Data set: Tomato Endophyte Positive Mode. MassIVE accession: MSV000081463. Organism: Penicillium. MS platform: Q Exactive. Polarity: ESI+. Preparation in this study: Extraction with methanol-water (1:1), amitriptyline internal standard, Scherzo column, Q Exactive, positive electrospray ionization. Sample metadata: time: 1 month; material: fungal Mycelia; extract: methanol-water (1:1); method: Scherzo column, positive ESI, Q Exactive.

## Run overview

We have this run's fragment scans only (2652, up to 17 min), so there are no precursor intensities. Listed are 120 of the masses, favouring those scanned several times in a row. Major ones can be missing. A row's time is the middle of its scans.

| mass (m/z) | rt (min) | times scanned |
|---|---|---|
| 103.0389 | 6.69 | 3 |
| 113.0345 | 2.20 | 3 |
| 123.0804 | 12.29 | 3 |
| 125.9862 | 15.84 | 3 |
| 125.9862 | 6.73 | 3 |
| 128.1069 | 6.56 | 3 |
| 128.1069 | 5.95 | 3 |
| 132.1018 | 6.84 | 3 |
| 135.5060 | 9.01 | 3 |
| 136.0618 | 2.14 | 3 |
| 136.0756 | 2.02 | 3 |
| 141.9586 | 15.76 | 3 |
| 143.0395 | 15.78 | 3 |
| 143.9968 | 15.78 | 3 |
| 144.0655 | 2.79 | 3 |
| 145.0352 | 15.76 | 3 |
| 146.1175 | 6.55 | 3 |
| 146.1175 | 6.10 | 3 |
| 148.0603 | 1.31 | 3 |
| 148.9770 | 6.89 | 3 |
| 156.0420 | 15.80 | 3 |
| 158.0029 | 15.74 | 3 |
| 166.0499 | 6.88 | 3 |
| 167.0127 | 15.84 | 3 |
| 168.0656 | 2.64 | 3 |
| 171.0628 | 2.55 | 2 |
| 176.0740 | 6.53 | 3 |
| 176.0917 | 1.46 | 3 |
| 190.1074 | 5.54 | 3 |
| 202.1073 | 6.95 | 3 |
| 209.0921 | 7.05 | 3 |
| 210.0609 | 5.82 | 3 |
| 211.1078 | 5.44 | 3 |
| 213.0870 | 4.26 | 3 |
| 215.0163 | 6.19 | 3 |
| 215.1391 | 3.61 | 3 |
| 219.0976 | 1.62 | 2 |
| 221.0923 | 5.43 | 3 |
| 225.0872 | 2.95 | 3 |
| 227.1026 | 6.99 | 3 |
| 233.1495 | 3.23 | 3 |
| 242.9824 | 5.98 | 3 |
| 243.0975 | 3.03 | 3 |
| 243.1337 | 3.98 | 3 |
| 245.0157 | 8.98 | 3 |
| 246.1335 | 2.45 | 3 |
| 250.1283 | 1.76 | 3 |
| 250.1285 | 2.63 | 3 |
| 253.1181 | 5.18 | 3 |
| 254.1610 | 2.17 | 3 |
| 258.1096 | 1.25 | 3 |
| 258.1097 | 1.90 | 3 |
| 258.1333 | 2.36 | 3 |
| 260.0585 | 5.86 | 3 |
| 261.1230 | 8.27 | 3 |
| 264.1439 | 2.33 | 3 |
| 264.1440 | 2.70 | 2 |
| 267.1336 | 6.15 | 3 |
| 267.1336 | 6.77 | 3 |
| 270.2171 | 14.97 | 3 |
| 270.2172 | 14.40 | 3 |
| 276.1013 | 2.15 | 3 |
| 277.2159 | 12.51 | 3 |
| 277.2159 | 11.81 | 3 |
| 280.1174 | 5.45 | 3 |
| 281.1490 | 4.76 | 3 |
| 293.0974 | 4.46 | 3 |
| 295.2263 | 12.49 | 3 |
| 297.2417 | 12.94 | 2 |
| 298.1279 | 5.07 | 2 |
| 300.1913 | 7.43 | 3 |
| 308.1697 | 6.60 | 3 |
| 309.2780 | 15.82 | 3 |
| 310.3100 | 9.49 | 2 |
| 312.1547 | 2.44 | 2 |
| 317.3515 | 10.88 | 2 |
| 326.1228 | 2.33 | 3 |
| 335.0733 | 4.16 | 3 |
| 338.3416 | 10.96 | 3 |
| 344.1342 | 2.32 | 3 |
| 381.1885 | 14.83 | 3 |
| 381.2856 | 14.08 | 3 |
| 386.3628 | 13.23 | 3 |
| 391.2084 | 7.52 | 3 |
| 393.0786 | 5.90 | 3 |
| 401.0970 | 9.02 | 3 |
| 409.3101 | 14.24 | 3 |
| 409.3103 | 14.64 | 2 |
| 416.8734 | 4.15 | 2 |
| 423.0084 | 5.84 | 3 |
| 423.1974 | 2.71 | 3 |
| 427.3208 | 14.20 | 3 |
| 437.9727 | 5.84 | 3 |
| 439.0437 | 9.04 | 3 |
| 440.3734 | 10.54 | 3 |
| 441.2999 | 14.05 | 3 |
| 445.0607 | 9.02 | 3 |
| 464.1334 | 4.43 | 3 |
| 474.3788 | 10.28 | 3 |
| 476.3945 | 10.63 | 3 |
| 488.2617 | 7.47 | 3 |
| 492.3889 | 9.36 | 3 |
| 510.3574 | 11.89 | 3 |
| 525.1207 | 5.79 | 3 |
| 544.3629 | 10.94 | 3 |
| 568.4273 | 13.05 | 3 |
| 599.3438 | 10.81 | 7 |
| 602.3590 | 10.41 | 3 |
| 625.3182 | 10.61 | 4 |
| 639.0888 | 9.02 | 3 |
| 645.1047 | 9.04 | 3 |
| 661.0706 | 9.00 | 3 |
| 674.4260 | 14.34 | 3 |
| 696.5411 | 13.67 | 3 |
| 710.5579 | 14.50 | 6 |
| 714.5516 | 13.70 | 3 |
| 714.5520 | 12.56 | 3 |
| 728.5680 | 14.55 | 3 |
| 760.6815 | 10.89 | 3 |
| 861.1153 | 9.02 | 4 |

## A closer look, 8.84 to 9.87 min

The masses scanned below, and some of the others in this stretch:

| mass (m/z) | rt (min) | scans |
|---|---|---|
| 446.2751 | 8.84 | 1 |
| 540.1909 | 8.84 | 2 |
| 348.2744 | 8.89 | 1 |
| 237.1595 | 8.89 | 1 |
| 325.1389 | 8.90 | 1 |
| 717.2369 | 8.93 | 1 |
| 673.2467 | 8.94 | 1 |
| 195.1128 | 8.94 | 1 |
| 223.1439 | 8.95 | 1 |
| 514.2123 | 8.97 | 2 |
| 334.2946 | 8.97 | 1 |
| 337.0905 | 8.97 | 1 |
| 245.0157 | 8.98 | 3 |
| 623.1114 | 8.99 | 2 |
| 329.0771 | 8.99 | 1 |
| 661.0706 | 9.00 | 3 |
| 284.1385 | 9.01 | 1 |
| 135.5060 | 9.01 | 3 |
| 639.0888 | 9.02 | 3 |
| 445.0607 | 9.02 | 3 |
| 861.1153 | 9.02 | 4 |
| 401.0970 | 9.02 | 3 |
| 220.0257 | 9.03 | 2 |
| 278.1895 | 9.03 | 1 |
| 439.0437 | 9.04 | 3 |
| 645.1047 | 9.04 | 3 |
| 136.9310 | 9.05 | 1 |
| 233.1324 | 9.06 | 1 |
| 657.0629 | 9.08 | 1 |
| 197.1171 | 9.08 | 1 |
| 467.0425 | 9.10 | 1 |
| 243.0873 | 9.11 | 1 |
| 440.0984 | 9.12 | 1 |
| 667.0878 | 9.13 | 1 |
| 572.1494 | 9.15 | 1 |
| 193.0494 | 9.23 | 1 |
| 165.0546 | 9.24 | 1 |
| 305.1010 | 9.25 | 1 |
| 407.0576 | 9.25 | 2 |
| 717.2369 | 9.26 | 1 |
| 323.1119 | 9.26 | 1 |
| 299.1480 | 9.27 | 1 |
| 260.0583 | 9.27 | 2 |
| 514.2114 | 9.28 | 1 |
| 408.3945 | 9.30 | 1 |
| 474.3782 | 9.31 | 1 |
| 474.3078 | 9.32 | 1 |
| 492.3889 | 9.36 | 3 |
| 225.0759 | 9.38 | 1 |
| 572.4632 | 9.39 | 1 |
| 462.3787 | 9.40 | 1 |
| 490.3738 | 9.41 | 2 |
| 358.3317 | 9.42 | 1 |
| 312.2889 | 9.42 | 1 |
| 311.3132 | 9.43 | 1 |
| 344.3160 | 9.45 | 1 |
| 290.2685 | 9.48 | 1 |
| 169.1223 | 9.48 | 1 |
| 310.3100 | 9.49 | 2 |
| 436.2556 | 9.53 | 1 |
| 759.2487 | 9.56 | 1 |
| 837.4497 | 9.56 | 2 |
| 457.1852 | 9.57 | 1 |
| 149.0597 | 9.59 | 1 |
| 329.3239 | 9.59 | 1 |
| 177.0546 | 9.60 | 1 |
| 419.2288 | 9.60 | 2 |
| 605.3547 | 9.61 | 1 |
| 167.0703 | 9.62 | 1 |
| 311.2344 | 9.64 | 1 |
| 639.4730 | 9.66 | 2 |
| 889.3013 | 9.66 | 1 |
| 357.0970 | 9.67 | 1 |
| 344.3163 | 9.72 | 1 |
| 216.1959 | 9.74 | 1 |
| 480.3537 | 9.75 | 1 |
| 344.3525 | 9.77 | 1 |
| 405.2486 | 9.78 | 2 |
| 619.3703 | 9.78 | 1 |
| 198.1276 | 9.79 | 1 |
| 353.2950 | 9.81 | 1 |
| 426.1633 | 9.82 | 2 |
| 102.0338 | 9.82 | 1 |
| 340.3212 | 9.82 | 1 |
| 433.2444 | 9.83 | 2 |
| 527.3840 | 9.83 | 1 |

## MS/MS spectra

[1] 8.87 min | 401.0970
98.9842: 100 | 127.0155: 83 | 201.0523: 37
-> Ion formula probably C10H27O12P2+.
Peak assignments:
201.0523: C5H14O6P+
127.0155: C2H8O4P+
98.9842: H4O4P+

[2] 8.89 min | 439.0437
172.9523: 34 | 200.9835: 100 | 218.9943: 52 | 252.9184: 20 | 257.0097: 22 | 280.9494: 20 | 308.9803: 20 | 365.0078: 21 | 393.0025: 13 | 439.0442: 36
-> Neutral losses: C2H6O to 393.0025.

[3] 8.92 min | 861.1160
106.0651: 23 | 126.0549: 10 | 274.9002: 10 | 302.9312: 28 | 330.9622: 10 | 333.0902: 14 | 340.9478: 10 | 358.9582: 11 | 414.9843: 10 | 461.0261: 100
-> Small ions: 126.0549 C6H8NO2+, 106.0651 C7H8N+.

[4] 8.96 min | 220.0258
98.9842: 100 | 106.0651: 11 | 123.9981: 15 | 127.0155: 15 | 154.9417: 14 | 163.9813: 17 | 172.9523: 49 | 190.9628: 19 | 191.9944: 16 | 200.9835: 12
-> Neutral losses: C2H4 to 191.9944.

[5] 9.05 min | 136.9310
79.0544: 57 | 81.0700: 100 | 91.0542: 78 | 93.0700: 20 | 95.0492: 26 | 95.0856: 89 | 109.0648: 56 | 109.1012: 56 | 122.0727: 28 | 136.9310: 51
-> No confident match or formula.

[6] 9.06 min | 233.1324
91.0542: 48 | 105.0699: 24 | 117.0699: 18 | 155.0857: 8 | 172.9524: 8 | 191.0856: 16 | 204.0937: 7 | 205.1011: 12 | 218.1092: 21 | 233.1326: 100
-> The ion is C18H17+.
Peak assignments:
233.1326: C18H17+ precursor
218.1092: C17H14+•
205.1011: C16H13+ loss of C2H4
204.0937: C16H12+•
191.0856: C15H11+ loss of C3H6
155.0857: C12H11+ loss of C6H6
117.0699: C9H9+ loss of C9H8
105.0699: C8H9+ loss of C10H8
91.0542: C7H7+ loss of C11H10

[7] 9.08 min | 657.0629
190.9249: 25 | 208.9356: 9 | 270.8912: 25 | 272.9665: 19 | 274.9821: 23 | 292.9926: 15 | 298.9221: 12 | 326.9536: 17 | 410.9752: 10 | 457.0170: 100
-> Likely inorganic or metal-containing ion.

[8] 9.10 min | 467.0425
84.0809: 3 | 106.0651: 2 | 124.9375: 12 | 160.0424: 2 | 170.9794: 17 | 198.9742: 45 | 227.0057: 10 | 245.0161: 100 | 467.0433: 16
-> Ranked ion formulas (unconfirmed): C15H19N2O11S2+ 0.46.

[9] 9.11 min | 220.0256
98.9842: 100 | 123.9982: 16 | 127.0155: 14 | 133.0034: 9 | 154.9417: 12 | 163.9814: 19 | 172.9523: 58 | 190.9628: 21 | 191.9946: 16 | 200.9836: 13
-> Neutral losses: C2H4 to 191.9946.

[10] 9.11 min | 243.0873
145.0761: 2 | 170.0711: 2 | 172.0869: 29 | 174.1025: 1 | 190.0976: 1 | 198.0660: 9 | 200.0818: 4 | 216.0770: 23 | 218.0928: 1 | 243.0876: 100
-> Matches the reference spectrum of lumichrome. Formula C12H10N4O2, ion [M+H]+, structure c1(O)nc(O)nc2nc3cc(C)c(C)cc3nc12. No standard was run, so an isomer is possible.
Peak assignments:
243.0876: C12H11N4O2+ precursor
216.0770: C11H10N3O2+ loss of HCN
200.0818: C11H10N3O+ loss of HNCO
198.0660: C11H8N3O+ loss of CH3NO
172.0869: C10H10N3+ loss of C2HNO2
170.0711: C10H8N3+ loss of C2H3NO2
145.0761: C9H9N2+ loss of C3H2N2O2

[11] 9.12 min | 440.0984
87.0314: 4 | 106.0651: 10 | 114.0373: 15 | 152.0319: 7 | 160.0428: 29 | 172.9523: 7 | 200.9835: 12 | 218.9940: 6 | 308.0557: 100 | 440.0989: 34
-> Neutral losses: C5H8O4 to 308.0557. Small ions: 106.0651 C7H8N+. Ranked ion formulas (unconfirmed): C17H23NNaO9S+ 0.49.

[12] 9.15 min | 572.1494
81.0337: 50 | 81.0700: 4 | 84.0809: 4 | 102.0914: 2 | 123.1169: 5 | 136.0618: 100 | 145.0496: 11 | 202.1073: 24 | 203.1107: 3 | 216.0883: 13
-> Tentatively Cc1cn(C2CC(O)C(COP(=O)(O)OCC3OC(n4cnc5c(N)ncnc54)C(O)C3O)O2)c(=O)[nH]c1=O or a related isomer (C20H26N7O11P, [M+H]+).
Peak assignments:
216.0883: C10H10N5O+
145.0496: C6H9O4+
136.0618: C5H6N5+
123.1169: C9H15+
81.0337: C5H5O+
Possible structures for C20H26N7O11P [M+H]+ (probability):
Cc1cn(C2CC(O)C(COP(=O)(O)OCC3OC(n4cnc5c(N)ncnc54)C(O)C3O)O2)c(=O)[nH]c1=O (16%)
Cc1cn(C2CC(O)C(COP(=O)(O)OC3C(CO)OC(n4cnc5c(N)ncnc54)C3O)O2)c(=O)[nH]c1=O (in silico) (5%)
Cc1cn(C2CC(OP(=O)(O)OCC3OC(n4cnc5c(N)ncnc54)C(O)C3O)C(CO)O2)c(=O)[nH]c1=O (in silico) (3%)
other (76%)

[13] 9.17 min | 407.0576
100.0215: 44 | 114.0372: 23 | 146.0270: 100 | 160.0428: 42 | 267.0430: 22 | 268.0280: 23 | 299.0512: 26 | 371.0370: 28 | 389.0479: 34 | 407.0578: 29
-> Neutral losses: H2O to 389.0479, 2 H2O to 371.0370. Ranked ion formulas (unconfirmed): C14H19N2O8S2+ 0.80. Top candidate: [M+H]+ of C14H18N2O8S2. Under C14H19N2O8S2+: fragment formulas: 389.0479 C14H17N2O7S2+, 371.0370 C14H15N2O6S2+, 268.0280 C11H10NO5S+, 267.0430 C11H11N2O4S+, 160.0428 C6H10NO2S+, 146.0270 C5H8NO2S+, 114.0372 C5H8NS+, 100.0215 C4H6NS+.

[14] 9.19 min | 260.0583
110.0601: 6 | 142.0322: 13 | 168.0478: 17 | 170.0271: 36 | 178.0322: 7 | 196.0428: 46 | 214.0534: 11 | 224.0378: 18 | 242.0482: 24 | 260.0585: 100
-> The ion is C10H14NO5S+.
Peak assignments:
260.0585: C10H14NO5S+ precursor
242.0482: C10H12NO4S+ loss of H2O
224.0378: C10H10NO3S+ loss of 2 H2O
214.0534: C9H12NO3S+ loss of CH2O2
196.0428: C9H10NO2S+ loss of CH2O2 + H2O
178.0322: C9H8NOS+
170.0271: C7H8NO2S+ loss of C3H6O3
168.0478: C8H10NOS+ loss of C2H4O4
142.0322: C6H8NOS+ loss of C4H6O4
110.0601: C6H8NO+ loss of C4H6O4S

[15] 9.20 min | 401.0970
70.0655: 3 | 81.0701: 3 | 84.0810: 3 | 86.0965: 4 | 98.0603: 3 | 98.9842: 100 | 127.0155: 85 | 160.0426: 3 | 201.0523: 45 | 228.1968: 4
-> Ion formula probably C10H27O12P2+.
Peak assignments:
201.0523: C5H14O6P+
127.0155: C2H8O4P+
98.9842: H4O4P+

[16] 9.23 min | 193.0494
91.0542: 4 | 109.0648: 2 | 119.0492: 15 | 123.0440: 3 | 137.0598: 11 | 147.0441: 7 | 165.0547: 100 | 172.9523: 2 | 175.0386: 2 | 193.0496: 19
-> The ion is C10H9O4+.
Peak assignments:
193.0496: C10H9O4+ precursor
165.0547: C9H9O3+ loss of CO
147.0441: C9H7O2+ loss of CH2O2
137.0598: C8H9O2+ loss of C2O2
119.0492: C8H7O+ loss of C2H2O3
91.0542: C7H7+ loss of C3H2O4

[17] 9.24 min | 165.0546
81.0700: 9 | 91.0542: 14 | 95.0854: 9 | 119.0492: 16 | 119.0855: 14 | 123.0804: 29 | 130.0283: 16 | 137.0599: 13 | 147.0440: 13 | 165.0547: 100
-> The ion is C9H9O3+.
Peak assignments:
165.0547: C9H9O3+ precursor
147.0440: C9H7O2+ loss of H2O
137.0599: C8H9O2+ loss of CO
119.0492: C8H7O+ loss of CH2O2
91.0542: C7H7+ loss of C2H2O3
81.0700: C6H9+ loss of C3O3

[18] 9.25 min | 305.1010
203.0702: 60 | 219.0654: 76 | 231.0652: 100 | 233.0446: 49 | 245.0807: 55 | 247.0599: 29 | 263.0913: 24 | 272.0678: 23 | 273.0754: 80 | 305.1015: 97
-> Ion formula probably C16H17O6+.
Peak assignments:
305.1015: C16H17O6+ precursor
273.0754: C15H13O5+ loss of CH4O
272.0678: C15H12O5+•
263.0913: C14H15O5+ loss of C2H2O
247.0599: C13H11O5+ loss of C3H6O
245.0807: C14H13O4+ loss of C2H4O2
233.0446: C12H9O5+ loss of C4H8O
231.0652: C13H11O4+ loss of C3H6O2
219.0654: C12H11O4+ loss of C4H6O2
203.0702: C12H11O3+ loss of C4H6O3

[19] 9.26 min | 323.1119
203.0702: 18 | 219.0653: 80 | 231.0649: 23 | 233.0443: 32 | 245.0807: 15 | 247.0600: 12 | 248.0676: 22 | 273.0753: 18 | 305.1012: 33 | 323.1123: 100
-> The ion is C16H19O7+.
Peak assignments:
323.1123: C16H19O7+ precursor
305.1012: C16H17O6+ loss of H2O
273.0753: C15H13O5+
248.0676: C13H12O5+•
247.0600: C13H11O5+ loss of C3H8O2
245.0807: C14H13O4+ loss of C2H6O3
233.0443: C12H9O5+ loss of C4H10O2
231.0649: C13H11O4+ loss of C3H8O3
219.0653: C12H11O4+ loss of C4H8O3
203.0702: C12H11O3+ loss of C4H8O4

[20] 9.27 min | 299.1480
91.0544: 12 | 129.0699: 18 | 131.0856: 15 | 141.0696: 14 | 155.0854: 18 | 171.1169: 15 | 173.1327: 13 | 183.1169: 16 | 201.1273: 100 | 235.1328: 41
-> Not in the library, but it fragments like a known compound (CC(C)(O)C1=CCC23COC(C2)C(O)(C(=O)O)CCC13) offset by +15.9949 = +O. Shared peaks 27, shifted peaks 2. That gives C15H22O6 ([M+H]+). Suggests an extra oxygen (hydroxylated or oxidized form). Treat the relationship as a lead only.
Peak assignments:
235.1328: C14H19O3+ loss of CH2O2 + H2O
201.1273: C14H17O+
183.1169: C14H15+
173.1327: C13H17+ loss of C2H6O6
171.1169: C13H15+
155.0854: C12H11+
141.0696: C11H9+
131.0856: C10H11+ loss of C5H12O6
129.0699: C10H9+
91.0544: C7H7+

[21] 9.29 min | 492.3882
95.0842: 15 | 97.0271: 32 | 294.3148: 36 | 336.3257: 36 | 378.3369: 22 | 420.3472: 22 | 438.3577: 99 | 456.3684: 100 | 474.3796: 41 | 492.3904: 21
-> C26H54NO7+; most likely C26H53NO7 as [M+H]+. No structure assigned.
Peak assignments:
492.3904: C26H54NO7+ precursor
474.3796: C26H52NO6+ loss of H2O
456.3684: C26H50NO5+ loss of 2 H2O
438.3577: C26H48NO4+ loss of 3 H2O
420.3472: C26H46NO3+
378.3369: C24H44NO2+
294.3148: C20H40N+ loss of C6H14O7

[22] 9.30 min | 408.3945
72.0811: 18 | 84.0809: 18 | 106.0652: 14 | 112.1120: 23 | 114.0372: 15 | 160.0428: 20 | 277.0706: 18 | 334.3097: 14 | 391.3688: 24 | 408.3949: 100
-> Likely the lipid FA 18:2 amide of spermidine (C25H49N3O, [M+H]+).
Peak assignments:
408.3949: C25H50N3O+ precursor
391.3688: C25H47N2O+ loss of NH3
334.3097: C22H40NO+ loss of C3H10N2
112.1120: C7H14N+
106.0652: C7H8N+
84.0809: C5H10N+
72.0811: C4H10N+

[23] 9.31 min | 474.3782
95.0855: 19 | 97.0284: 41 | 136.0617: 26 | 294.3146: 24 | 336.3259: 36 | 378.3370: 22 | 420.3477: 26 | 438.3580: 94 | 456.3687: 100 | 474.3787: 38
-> Appears at about the same time as scan 21, and the two masses fit one molecule, C26H53NO7, as [M+H]+ there and [M+H-H2O]+ here. The ion is then C26H52NO6+.
Peak assignments:
474.3787: C26H52NO6+ precursor
456.3687: C26H50NO5+ loss of H2O
438.3580: C26H48NO4+ loss of 2 H2O
420.3477: C26H46NO3+ loss of 3 H2O
378.3370: C24H44NO2+
336.3259: C22H42NO+ loss of C4H10O5
294.3146: C20H40N+ loss of C6H12O6
97.0284: C5H5O2+
95.0855: C7H11+

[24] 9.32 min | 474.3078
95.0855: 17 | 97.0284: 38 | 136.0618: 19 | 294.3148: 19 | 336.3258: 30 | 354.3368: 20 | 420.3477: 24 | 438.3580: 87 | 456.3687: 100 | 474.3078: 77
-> Small ions: 136.0618 C5H6N5+, 97.0284 C5H5O2+, 95.0855 C7H11+.

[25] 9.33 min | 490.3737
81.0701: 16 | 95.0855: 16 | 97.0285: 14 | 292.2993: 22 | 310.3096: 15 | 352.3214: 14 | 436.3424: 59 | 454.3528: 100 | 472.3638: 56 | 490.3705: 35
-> C26H52NO7+; most likely C26H51NO7 as [M+H]+. No structure assigned.
Peak assignments:
490.3705: C26H52NO7+ precursor
472.3638: C26H50NO6+ loss of H2O
454.3528: C26H48NO5+ loss of 2 H2O
436.3424: C26H46NO4+ loss of 3 H2O
352.3214: C22H42NO2+ loss of C4H10O5
310.3096: C20H40NO+ loss of C6H12O6
292.2993: C20H38N+ loss of C6H14O7
97.0285: C5H5O2+
95.0855: C7H11+
81.0701: C6H9+

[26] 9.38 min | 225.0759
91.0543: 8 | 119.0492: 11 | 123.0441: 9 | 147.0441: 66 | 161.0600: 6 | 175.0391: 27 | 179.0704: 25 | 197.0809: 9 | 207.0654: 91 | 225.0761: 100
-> C11H13O5+; most likely C11H12O5 as [M+H]+. No structure assigned.
Peak assignments:
225.0761: C11H13O5+ precursor
207.0654: C11H11O4+ loss of H2O
197.0809: C10H13O4+ loss of CO
179.0704: C10H11O3+ loss of CH2O2
175.0391: C10H7O3+
161.0600: C10H9O2+ loss of CH2O2 + H2O
147.0441: C9H7O2+ loss of C2H6O3
123.0441: C7H7O2+ loss of C4H6O3
119.0492: C8H7O+ loss of C3H6O4
91.0543: C7H7+ loss of C4H6O5

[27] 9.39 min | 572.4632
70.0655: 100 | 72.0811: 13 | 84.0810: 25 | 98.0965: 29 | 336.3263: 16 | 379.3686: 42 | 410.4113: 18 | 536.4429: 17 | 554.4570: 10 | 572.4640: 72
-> Neutral losses: 2 H2O to 536.4429, C6H10O5 to 410.4113. Small ions: 98.0965 C6H12N+, 84.0810 C5H10N+, 72.0811 C4H10N+, 70.0655 C4H8N+. Ranked ion formulas (unconfirmed): C31H62N3O6+ 0.49.

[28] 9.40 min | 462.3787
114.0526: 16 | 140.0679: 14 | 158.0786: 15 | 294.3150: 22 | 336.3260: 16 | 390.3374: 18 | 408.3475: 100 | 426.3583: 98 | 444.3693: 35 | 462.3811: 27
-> The ion is C25H52NO6+.
Peak assignments:
462.3811: C25H52NO6+ precursor
444.3693: C25H50NO5+ loss of H2O
426.3583: C25H48NO4+ loss of 2 H2O
408.3475: C25H46NO3+ loss of 3 H2O
390.3374: C25H44NO2+
336.3260: C22H42NO+
294.3150: C20H40N+ loss of C5H12O6

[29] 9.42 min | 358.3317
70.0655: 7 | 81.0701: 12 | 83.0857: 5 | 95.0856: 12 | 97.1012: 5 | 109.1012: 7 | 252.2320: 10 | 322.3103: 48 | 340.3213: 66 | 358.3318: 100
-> C21H44NO3+; most likely C21H43NO3 as [M+H]+. No structure assigned.
Peak assignments:
358.3318: C21H44NO3+ precursor
340.3213: C21H42NO2+ loss of H2O
322.3103: C21H40NO+ loss of 2 H2O
109.1012: C8H13+
97.1012: C7H13+
95.0856: C7H11+
83.0857: C6H11+
81.0701: C6H9+
70.0655: C4H8N+

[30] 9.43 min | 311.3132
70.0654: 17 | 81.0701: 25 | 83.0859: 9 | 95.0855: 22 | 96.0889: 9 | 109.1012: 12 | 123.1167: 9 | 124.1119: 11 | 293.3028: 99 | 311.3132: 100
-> The ion is C20H40NO+. What was isolated is the M+1 isotope of that ion.

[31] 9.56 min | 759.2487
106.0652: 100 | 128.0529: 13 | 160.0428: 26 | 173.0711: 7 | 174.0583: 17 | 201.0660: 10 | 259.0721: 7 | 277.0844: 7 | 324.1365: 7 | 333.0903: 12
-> C34H43N6O10S2+; most likely C34H42N6O10S2 as [M+H]+. No structure assigned. Likely class: Carboxylic acids and derivatives.
Peak assignments:
174.0583: C7H12NO2S+
173.0711: C10H9N2O+
160.0428: C6H10NO2S+
128.0529: C6H10NS+
106.0652: C7H8N+

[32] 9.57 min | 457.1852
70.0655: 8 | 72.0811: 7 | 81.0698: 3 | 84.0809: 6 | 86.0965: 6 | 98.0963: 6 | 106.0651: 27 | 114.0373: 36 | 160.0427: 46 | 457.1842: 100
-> Ion formula probably C21H30KN4O5+. Another ion of the same compound would help confirm this.

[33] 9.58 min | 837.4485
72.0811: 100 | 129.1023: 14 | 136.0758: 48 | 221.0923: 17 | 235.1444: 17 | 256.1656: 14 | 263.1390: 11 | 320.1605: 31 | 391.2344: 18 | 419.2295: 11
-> Ion formula probably C42H61N8O10+. Another ion of the same compound would help confirm this.
Peak assignments:
320.1605: C16H22N3O4+
263.1390: C14H19N2O3+
256.1656: C12H22N3O3+
235.1444: C13H19N2O2+
221.0923: C11H13N2O3+
136.0758: C8H10NO+
129.1023: C6H13N2O+
72.0811: C4H10N+

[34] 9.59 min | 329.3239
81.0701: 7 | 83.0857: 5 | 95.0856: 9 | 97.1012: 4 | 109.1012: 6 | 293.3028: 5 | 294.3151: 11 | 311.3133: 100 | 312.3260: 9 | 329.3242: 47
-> Neutral losses: H2O to 311.3133. Small ions: 109.1012 C8H13+, 95.0856 C7H11+, 81.0701 C6H9+.

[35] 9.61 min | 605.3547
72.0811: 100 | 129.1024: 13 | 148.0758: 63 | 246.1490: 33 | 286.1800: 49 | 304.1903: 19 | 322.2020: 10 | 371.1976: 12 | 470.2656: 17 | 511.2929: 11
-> C31H49N4O8+; most likely C31H48N4O8 as [M+H]+. No structure assigned.
Peak assignments:
470.2656: C26H36N3O5+ loss of C5H13NO3
371.1976: C21H27N2O4+
322.2020: C18H28NO4+
304.1903: C18H26NO3+
286.1800: C18H24NO2+
246.1490: C15H20NO2+
148.0758: C9H10NO+
129.1024: C6H13N2O+
72.0811: C4H10N+

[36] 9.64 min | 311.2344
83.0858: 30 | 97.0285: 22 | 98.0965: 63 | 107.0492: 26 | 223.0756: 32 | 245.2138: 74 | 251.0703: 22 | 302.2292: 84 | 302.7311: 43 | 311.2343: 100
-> Small ions: 107.0492 C7H7O+, 98.0965 C6H12N+, 97.0285 C5H5O2+, 83.0858 C6H11+.

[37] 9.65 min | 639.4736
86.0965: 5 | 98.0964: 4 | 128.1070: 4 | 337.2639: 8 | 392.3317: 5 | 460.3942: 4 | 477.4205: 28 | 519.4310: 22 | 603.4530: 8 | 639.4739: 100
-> Neutral losses: 2 H2O to 603.4530, C6H10O5 to 477.4205. Ranked ion formulas (unconfirmed): C39H63N2O5+ 0.85. Top candidate: [M+H]+ of C39H62N2O5. Under C39H63N2O5+: fragments: 603.4530 C39H59N2O3+, 519.4310 C35H55N2O+, 477.4205 C33H53N2+, 460.3942 C33H50N+, 392.3317 C28H42N+, 337.2639 C23H33N2+, 128.1070 C7H14NO+, 98.0964 C6H12N+, 86.0965 C5H12N+.

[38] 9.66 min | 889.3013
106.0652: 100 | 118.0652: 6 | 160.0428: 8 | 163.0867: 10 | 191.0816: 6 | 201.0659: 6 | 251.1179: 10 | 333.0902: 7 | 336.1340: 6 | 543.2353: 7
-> Small ions: 118.0652 C8H8N+, 106.0652 C7H8N+.

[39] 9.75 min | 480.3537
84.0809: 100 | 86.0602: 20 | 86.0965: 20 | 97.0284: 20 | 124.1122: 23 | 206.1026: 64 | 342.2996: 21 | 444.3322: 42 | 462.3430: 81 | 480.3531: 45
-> C24H50NO8+; most likely C24H49NO8 as [M+H]+. No structure assigned. A better scan would help confirm this.
Peak assignments:
480.3531: C24H50NO8+ precursor
462.3430: C24H48NO7+ loss of H2O
444.3322: C24H46NO6+ loss of 2 H2O
342.2996: C20H40NO3+ loss of C4H10O5
206.1026: C8H16NO5+
124.1122: C8H14N+
97.0284: C5H5O2+
86.0965: C5H12N+
86.0602: C4H8NO+
84.0809: C5H10N+

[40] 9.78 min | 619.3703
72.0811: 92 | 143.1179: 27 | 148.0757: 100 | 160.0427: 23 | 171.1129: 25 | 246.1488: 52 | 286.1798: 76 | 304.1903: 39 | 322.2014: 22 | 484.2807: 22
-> Small ions: 171.1129 C8H15N2O2+, 143.1179 C7H15N2O+, 72.0811 C4H10N+. Ranked ion formulas (unconfirmed): C32H51N4O8+ 0.47.

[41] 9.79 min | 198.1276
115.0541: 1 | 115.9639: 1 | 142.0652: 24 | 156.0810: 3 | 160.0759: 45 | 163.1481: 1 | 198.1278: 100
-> The ion is C14H16N+.

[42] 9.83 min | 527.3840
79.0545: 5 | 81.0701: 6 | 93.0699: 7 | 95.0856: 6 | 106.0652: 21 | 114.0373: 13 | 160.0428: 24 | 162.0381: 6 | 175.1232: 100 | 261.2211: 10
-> Small ions: 106.0652 C7H8N+, 95.0856 C7H11+, 93.0699 C7H9+, 81.0701 C6H9+.

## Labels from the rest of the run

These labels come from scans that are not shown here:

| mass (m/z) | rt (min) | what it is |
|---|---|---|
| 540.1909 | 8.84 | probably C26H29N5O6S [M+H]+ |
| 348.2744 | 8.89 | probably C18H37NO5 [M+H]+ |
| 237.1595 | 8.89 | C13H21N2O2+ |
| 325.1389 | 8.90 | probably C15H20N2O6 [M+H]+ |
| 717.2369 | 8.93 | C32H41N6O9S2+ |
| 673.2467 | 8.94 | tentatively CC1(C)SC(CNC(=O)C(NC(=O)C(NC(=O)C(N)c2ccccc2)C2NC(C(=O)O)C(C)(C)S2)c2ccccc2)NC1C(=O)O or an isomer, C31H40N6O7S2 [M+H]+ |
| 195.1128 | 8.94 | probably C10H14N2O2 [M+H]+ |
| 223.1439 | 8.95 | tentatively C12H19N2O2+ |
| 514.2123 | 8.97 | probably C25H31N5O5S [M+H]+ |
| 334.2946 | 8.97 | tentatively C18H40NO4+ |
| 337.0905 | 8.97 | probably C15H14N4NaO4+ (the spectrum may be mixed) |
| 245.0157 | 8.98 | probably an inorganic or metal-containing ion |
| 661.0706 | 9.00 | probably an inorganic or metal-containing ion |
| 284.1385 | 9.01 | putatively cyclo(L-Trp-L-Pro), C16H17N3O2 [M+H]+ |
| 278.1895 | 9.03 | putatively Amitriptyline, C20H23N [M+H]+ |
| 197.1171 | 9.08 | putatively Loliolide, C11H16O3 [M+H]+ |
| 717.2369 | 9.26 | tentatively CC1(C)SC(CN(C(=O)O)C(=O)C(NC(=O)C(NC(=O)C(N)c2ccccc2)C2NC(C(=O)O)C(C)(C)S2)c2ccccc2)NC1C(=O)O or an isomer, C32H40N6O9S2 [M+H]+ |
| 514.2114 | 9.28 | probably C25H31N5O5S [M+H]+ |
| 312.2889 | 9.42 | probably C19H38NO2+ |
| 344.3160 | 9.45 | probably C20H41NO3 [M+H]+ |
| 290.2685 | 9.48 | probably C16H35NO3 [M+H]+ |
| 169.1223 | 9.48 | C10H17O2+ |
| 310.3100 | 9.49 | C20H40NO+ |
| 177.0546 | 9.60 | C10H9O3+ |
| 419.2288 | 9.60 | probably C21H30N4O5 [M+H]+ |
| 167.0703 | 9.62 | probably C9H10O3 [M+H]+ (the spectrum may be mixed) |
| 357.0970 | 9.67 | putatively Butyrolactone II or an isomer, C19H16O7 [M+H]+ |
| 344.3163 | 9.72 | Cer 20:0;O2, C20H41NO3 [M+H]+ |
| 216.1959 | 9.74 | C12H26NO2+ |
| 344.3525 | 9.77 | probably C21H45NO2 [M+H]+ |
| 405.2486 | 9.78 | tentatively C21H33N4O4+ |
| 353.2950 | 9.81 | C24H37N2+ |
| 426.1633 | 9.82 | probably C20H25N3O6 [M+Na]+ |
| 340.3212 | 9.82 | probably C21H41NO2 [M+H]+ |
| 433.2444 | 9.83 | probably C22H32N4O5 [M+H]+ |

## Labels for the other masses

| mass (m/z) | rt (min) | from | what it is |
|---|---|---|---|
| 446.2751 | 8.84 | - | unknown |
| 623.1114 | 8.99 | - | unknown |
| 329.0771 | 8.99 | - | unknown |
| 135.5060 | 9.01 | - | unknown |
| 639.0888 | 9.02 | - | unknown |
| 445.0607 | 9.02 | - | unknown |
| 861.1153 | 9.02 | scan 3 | unknown |
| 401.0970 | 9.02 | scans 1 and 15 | tentatively C10H27O12P2+ |
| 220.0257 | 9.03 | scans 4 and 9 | unknown |
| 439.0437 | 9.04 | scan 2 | unknown |
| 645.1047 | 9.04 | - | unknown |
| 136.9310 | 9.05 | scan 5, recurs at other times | unknown (perhaps background, or a peak's tail) |
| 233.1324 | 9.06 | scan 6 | C18H17+ |
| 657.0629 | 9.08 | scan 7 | probably an inorganic or metal-containing ion |
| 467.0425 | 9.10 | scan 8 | unknown |
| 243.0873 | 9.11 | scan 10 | putatively lumichrome, C12H10N4O2 [M+H]+ |
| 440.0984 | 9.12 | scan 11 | unknown |
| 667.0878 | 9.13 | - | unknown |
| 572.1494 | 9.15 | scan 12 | tentatively Cc1cn(C2CC(O)C(COP(=O)(O)OCC3OC(n4cnc5c(N)ncnc54)C(O)C3O)O2)c(=O)[nH]c1=O or an isomer, C20H26N7O11P [M+H]+ |
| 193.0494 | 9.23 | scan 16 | C10H9O4+ |
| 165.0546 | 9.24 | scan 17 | C9H9O3+ |
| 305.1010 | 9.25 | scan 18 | tentatively C16H17O6+ |
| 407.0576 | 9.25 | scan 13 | unknown |
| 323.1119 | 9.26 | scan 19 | C16H19O7+ |
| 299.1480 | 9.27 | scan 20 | probably C15H22O6 [M+H]+ |
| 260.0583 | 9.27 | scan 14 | C10H14NO5S+ |
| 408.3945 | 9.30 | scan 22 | likely FA 18:2 amide of spermidine, C25H49N3O [M+H]+ |
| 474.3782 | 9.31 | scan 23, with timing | probably [M+H-H2O]+ of the molecule that gives 492.3889 (C26H53NO7) |
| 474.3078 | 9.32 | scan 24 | unknown |
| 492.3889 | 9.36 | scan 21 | probably C26H53NO7 [M+H]+ |
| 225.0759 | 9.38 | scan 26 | probably C11H12O5 [M+H]+ |
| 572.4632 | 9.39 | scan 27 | unknown |
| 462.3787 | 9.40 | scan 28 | C25H52NO6+ |
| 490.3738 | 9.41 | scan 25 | probably C26H51NO7 [M+H]+ |
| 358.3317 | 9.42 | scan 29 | probably C21H43NO3 [M+H]+ |
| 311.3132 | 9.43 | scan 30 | perhaps an isotope peak of C20H40NO+ |
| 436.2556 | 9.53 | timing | probably [M+NH4]+ of the molecule that gives 419.2288 (C21H30N4O5) |
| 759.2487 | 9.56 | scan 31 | probably C34H42N6O10S2 [M+H]+ |
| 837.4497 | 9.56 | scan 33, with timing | probably [2M+H]+ of the molecule that gives 419.2288 (C21H30N4O5) |
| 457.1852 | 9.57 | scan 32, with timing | probably [M+K]+ of the molecule that gives 419.2288 (C21H30N4O5) |
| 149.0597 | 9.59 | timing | probably [M+H-H2O]+ of the molecule that gives 167.0703 (C9H10O3) |
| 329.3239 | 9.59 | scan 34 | unknown |
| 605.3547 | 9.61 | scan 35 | probably C31H48N4O8 [M+H]+ |
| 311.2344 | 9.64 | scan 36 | unknown |
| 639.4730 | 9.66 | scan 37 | unknown |
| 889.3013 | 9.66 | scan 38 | unknown |
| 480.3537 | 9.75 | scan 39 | probably C24H49NO8 [M+H]+ |
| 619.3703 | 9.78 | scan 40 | unknown |
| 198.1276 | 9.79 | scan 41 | probably C14H16N+ |
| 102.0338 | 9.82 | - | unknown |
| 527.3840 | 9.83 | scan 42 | unknown |

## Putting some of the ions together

- At 9.36 min, 2 masses probably come from one molecule, C26H53NO7: 492.3889 [M+H]+ and 474.3782 [M+H-H2O]+.
- At 9.60 min, 4 masses probably come from one molecule, C21H30N4O5: 419.2288 [M+H]+, 436.2556 [M+NH4]+, 457.1852 [M+K]+ and 837.4497 [2M+H]+.
- At 9.62 min, 2 masses probably come from one molecule, C9H10O3: 167.0703 [M+H]+ and 149.0597 [M+H-H2O]+.